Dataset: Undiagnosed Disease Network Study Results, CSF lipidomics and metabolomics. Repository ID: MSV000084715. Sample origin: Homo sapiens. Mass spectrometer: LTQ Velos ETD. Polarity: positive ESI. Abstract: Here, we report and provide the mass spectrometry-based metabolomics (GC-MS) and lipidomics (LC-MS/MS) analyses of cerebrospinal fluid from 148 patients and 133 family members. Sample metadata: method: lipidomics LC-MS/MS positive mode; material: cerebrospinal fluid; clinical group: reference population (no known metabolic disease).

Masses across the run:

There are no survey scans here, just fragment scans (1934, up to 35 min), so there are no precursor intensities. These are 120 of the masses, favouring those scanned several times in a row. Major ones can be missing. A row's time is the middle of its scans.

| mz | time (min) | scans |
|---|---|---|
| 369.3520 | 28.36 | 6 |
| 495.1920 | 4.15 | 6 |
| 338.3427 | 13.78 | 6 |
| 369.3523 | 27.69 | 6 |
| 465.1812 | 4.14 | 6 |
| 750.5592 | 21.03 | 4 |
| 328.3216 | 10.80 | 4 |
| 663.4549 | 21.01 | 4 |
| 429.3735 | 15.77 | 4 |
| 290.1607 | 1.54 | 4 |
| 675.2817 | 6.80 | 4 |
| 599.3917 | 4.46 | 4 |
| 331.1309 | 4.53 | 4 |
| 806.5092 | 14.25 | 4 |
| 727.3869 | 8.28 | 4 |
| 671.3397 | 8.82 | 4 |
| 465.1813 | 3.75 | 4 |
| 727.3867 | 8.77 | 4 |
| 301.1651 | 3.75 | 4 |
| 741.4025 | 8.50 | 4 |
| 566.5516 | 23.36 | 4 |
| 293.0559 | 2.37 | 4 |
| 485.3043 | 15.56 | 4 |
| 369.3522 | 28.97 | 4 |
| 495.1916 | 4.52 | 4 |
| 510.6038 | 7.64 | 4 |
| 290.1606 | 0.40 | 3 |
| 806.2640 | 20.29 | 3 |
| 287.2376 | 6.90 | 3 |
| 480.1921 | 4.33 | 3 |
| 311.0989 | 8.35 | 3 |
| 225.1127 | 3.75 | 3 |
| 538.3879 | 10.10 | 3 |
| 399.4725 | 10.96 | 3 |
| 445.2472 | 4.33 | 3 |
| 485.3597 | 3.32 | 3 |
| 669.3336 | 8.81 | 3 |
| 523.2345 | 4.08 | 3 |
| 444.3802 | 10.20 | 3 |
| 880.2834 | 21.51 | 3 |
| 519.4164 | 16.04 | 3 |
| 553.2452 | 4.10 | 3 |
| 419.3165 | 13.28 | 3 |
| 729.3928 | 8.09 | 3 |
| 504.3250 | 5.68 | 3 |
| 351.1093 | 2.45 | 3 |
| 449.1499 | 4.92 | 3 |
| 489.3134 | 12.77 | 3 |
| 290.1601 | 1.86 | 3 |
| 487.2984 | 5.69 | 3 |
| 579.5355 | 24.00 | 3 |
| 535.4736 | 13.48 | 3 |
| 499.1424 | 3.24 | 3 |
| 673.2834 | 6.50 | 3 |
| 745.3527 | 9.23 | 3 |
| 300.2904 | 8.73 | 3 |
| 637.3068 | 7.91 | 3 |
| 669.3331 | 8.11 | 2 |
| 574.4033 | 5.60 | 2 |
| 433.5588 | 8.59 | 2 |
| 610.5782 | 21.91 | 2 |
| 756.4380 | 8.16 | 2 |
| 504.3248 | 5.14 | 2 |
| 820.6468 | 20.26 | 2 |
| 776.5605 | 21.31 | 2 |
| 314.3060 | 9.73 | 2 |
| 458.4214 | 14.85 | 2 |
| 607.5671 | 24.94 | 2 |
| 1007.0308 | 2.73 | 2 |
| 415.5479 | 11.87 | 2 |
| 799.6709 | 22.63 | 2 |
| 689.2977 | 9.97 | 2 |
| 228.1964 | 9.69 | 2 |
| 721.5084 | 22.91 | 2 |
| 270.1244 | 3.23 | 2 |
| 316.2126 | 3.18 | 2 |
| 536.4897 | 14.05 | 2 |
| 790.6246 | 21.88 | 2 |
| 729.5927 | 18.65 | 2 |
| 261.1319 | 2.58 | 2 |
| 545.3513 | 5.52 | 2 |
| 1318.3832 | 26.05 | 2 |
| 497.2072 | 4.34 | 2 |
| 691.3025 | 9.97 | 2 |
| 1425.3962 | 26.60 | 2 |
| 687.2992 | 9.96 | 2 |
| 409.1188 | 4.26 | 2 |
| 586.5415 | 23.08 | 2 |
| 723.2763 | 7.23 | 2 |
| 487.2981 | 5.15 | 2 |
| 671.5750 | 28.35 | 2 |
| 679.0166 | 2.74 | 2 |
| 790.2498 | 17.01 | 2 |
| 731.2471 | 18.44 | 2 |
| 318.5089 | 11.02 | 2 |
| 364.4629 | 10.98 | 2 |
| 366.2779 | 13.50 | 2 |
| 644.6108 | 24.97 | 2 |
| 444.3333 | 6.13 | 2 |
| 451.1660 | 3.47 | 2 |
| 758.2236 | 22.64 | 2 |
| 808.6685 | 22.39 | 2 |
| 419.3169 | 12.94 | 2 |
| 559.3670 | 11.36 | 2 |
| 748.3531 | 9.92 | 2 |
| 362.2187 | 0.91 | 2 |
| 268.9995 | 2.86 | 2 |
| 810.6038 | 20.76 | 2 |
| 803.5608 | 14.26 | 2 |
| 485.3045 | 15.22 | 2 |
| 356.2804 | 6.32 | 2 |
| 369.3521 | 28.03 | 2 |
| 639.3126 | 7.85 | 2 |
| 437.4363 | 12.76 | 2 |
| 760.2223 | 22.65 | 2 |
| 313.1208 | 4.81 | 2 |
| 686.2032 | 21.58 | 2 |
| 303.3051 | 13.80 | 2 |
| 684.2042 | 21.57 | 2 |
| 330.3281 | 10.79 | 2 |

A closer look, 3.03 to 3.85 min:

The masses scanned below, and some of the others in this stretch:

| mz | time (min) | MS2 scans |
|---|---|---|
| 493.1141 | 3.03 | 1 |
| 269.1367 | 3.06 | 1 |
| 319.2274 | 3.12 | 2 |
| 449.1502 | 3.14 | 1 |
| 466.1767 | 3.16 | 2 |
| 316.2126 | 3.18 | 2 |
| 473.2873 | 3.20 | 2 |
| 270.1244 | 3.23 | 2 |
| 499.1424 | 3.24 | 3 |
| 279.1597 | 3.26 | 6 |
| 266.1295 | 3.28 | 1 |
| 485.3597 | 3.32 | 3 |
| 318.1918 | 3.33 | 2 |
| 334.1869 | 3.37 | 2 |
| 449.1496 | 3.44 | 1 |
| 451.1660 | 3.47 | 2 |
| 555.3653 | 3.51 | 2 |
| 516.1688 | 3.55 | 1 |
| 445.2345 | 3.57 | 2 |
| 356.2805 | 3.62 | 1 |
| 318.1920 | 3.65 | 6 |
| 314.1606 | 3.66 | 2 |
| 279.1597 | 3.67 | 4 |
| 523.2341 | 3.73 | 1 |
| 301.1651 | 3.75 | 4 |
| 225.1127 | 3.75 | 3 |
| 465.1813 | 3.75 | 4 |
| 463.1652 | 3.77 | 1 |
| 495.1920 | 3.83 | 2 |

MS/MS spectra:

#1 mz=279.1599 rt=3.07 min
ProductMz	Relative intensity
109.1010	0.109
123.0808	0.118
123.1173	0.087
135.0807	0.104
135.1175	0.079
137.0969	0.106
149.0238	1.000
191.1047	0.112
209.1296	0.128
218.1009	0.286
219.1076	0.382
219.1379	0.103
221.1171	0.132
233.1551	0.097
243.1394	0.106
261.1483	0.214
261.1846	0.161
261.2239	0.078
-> Mass differences fit H2O to 261.1483, 2 H2O to 243.1394, C2H4O2 to 219.1379. Ion C16H23O4+, likely [M+H]+ of C16H22O4; structure open. Estimated probability 0.74.
Possible structures for C16H22O4 [M+H]+ (probability):
Dibutyl phthalate, CCCCOC(=O)c1ccccc1C(=O)OCCCC (8%)
Octyl hydrogen phthalate, CCCCCCCCOC(=O)c1ccccc1C(=O)O (4%)
something else (88%)

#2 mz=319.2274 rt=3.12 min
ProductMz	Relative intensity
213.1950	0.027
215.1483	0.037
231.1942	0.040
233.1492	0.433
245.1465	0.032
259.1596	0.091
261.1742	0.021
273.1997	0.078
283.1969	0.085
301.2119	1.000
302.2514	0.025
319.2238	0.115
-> Ion C20H31O3+, likely [M+H]+ of C20H30O3; structure open. Much of the strong signal is not assigned to this ion.

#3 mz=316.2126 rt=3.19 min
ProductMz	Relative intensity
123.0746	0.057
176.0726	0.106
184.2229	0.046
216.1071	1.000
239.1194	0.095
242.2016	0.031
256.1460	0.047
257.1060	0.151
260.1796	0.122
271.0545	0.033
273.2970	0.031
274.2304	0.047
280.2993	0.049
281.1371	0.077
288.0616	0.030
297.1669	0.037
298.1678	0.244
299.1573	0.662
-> The ion is C16H30NO5+. A better scan would help confirm this. Much of the strong signal is not assigned to this ion.

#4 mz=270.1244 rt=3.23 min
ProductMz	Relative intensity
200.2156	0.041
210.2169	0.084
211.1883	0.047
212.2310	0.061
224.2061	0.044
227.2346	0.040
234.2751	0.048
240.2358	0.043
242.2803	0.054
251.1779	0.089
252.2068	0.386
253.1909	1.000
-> The ion is C15H16N3O2+. A better scan would help confirm this.

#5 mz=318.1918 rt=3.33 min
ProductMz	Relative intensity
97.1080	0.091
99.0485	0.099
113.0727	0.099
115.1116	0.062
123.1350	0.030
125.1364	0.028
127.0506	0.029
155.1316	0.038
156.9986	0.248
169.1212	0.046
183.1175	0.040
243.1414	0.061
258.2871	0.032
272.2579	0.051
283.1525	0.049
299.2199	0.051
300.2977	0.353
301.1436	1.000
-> The ion is C15H28NO6+. A better scan would help confirm this. Much of the strong signal is not assigned to this ion.

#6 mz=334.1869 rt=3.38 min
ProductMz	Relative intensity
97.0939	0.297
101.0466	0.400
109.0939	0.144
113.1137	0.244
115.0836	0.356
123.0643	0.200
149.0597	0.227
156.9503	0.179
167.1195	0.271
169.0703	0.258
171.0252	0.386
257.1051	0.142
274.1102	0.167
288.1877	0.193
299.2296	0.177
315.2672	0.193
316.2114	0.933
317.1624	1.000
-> The ion is C15H28NO7+. A better scan would help confirm this.

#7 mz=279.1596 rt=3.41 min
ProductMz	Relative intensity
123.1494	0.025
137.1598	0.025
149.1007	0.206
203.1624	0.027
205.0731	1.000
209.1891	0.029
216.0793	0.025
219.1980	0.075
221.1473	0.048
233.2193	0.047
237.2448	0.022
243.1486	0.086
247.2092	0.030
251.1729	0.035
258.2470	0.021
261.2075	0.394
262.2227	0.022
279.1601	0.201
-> The ion is C16H23O4+. A better scan would help confirm this. Much of the strong signal is not assigned to this ion.

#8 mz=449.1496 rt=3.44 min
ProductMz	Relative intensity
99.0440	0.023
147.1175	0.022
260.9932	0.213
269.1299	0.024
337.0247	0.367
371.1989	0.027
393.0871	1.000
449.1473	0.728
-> Mass differences fit C4H8 to 393.0871. Formula candidates: C20H25N4O6S+, score 0.57. Top candidate: [M+H]+ of C20H24N4O6S. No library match.

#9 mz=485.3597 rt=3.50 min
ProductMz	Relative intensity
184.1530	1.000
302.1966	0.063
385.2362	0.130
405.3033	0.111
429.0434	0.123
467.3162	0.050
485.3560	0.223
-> Tentative composition C26H49N2O6+. A better scan would help confirm this. Much of the strong signal is not assigned to this ion.

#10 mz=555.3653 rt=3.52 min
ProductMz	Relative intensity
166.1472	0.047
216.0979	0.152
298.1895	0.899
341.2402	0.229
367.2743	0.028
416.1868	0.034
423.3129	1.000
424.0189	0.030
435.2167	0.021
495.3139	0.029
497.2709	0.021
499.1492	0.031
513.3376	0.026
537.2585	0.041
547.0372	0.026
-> Ion C29H51N2O8+, likely [M+H]+ of C29H50N2O8; structure open. A better scan would help confirm this. Estimated probability 0.83.

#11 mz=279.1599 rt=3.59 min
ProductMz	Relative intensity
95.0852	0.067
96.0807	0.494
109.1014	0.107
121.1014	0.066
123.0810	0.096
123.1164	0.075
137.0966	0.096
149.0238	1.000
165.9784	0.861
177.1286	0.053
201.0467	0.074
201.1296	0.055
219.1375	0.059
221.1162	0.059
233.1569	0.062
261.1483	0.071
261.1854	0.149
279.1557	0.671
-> The ion is C16H23O4+. A better scan would help confirm this.

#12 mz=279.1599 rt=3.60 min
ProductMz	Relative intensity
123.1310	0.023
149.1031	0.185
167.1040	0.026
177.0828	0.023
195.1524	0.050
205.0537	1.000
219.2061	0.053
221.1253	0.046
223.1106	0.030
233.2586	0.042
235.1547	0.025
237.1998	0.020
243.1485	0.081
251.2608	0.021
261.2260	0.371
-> The ion is C16H23O4+. A better scan would help confirm this. Much of the strong signal is not assigned to this ion.

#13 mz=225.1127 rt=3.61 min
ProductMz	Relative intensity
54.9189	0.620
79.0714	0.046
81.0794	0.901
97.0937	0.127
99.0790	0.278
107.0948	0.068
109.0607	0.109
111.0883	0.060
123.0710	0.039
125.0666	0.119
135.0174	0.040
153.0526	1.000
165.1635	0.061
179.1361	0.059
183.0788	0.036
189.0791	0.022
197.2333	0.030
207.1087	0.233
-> Tentative composition C12H17O4+. A better scan would help confirm this. Much of the strong signal is not assigned to this ion.

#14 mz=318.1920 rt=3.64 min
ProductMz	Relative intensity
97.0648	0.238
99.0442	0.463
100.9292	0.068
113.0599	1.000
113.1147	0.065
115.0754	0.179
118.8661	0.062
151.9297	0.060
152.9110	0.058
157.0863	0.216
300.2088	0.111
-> Tentative composition C15H28NO6+. A better scan would help confirm this. Estimated probability 0.90.

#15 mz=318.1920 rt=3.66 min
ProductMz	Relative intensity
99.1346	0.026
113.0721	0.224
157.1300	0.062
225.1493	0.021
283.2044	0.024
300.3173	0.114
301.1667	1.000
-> Tentative composition C15H28NO6+. A better scan would help confirm this.

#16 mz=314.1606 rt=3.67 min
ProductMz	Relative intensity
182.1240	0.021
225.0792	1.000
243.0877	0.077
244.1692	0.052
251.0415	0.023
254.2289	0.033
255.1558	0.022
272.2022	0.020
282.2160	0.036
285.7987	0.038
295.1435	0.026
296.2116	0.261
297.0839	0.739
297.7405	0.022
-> Tentative composition C15H24NO6+.

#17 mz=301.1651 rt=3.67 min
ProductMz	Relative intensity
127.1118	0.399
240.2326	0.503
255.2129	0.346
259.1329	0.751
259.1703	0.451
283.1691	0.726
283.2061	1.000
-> Tentative composition C15H25O6+. This ion alone may not settle the call.

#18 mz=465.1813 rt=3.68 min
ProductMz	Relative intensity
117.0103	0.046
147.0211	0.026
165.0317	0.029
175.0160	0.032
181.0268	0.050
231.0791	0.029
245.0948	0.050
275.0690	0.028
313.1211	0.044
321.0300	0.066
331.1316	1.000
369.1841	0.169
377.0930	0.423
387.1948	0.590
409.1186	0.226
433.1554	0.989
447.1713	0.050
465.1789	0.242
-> Mass differences fit CH4O to 433.1554, C4H8 to 409.1186. Formula candidates: C20H35O8P2+, score 0.63. Top candidate: [M+H]+ of C20H34O8P2. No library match.

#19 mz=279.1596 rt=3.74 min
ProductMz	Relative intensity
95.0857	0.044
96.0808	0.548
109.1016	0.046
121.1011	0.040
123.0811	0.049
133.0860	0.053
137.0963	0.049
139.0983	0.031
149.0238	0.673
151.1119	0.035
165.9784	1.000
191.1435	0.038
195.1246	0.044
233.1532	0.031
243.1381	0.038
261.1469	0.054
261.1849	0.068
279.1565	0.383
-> The ion is C16H23O4+. A better scan would help confirm this.

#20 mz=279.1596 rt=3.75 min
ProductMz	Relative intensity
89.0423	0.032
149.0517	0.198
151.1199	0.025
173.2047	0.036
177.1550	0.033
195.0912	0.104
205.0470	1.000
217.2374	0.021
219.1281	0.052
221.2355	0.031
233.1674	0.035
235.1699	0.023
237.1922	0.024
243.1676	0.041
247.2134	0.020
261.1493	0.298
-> Mass differences fit H2O to 261.1493. Tentative composition C16H23O4+. Much of the strong signal is not assigned to this ion.

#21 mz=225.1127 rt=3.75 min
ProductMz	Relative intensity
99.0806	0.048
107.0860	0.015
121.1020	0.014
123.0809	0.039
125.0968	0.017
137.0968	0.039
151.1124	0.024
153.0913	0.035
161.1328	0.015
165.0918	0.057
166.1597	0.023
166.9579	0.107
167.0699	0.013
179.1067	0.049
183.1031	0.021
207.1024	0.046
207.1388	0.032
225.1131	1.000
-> Mass differences fit H2O to 207.1024, CH2O2 to 179.1067, C2H4O2 to 165.0918, C2H2O3 to 151.1124. Ion C12H17O4+, likely [M+H]+ of C12H16O4; structure open. Estimated probability 0.92.

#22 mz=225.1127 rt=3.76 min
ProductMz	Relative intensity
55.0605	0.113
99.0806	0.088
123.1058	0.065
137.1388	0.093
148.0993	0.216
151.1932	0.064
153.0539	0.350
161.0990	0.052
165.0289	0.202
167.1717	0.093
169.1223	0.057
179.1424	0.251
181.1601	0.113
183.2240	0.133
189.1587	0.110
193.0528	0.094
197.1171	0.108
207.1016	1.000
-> Mass differences fit H2O to 207.1016, CO to 197.1171. Ion C12H17O4+, likely [M+H]+ of C12H16O4; structure open. Estimated probability 0.75.
Possible structures for C12H16O4 [M+H]+ (probability):
Olivetolcarboxylic acid, CCCCCc1cc(O)cc(O)c1C(=O)O (10%)
Diplodiol, CCC1CCc2occ(CO)c(=O)c2C1O (4%)
something else (86%)

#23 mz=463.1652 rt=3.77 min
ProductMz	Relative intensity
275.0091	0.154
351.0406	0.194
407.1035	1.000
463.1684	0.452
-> Formula candidates: C21H27N4O6S+, score 0.40. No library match.

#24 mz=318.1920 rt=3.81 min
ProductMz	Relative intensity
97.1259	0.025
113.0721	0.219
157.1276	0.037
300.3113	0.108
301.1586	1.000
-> The ion is C15H28NO6+. A better scan would help confirm this. Much of the strong signal is not assigned to this ion.

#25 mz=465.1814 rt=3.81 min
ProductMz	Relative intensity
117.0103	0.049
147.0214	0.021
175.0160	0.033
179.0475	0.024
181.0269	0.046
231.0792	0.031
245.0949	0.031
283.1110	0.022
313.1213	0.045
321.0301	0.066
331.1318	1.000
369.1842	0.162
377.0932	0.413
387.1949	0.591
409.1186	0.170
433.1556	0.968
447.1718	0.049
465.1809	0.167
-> Mass differences fit CH4O to 433.1556, C4H8 to 409.1186. Formula candidates: C20H35O8P2+, score 0.63. Top candidate: [M+H]+ of C20H34O8P2. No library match.

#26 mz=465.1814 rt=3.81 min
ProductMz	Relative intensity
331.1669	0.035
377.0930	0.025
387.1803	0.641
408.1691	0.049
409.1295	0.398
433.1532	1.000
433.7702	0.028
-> Formula candidates: C21H29N4O6S+, score 0.10. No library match.

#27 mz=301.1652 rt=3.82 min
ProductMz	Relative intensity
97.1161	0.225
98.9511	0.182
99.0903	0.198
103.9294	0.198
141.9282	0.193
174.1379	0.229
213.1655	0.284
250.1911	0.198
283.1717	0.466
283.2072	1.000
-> The ion is C15H25O6+. This ion alone may not settle the call.

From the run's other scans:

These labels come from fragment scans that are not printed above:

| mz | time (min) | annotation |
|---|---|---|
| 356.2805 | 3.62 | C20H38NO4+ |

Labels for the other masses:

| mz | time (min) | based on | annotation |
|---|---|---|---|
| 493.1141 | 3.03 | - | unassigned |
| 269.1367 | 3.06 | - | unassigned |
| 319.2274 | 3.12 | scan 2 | probably C20H30O3 [M+H]+ (the spectrum may be mixed) |
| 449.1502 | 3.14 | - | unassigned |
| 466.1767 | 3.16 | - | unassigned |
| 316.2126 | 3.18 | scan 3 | probably C16H30NO5+ (the spectrum may be mixed) |
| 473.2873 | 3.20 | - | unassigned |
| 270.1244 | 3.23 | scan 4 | probably C15H16N3O2+ |
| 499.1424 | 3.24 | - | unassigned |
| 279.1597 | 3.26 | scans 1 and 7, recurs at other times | probably C16H22O4 [M+H]+ (perhaps background, or a peak's tail) |
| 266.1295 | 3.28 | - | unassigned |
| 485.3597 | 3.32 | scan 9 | tentatively C26H49N2O6+ (the spectrum may be mixed) |
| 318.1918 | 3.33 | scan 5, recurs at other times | probably C15H28NO6+ (the spectrum may be mixed) (perhaps background, or a peak's tail) |
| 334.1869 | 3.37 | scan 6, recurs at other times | probably C15H28NO7+ (perhaps background, or a peak's tail) |
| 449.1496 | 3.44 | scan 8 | unassigned |
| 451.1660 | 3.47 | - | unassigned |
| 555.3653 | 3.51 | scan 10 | probably C29H50N2O8 [M+H]+ |
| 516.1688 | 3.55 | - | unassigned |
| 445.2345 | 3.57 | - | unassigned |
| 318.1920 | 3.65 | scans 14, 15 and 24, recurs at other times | tentatively C15H28NO6+ (perhaps background, or a peak's tail) |
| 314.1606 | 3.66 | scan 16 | tentatively C15H24NO6+ |
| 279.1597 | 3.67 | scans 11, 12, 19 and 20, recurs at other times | probably C16H23O4+ (perhaps background, or a peak's tail) |
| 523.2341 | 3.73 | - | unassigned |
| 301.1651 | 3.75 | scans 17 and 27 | tentatively C15H25O6+ |
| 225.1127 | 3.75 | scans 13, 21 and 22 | probably C12H16O4 [M+H]+ |
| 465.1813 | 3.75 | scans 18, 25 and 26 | unassigned |
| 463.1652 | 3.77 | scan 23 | unassigned |
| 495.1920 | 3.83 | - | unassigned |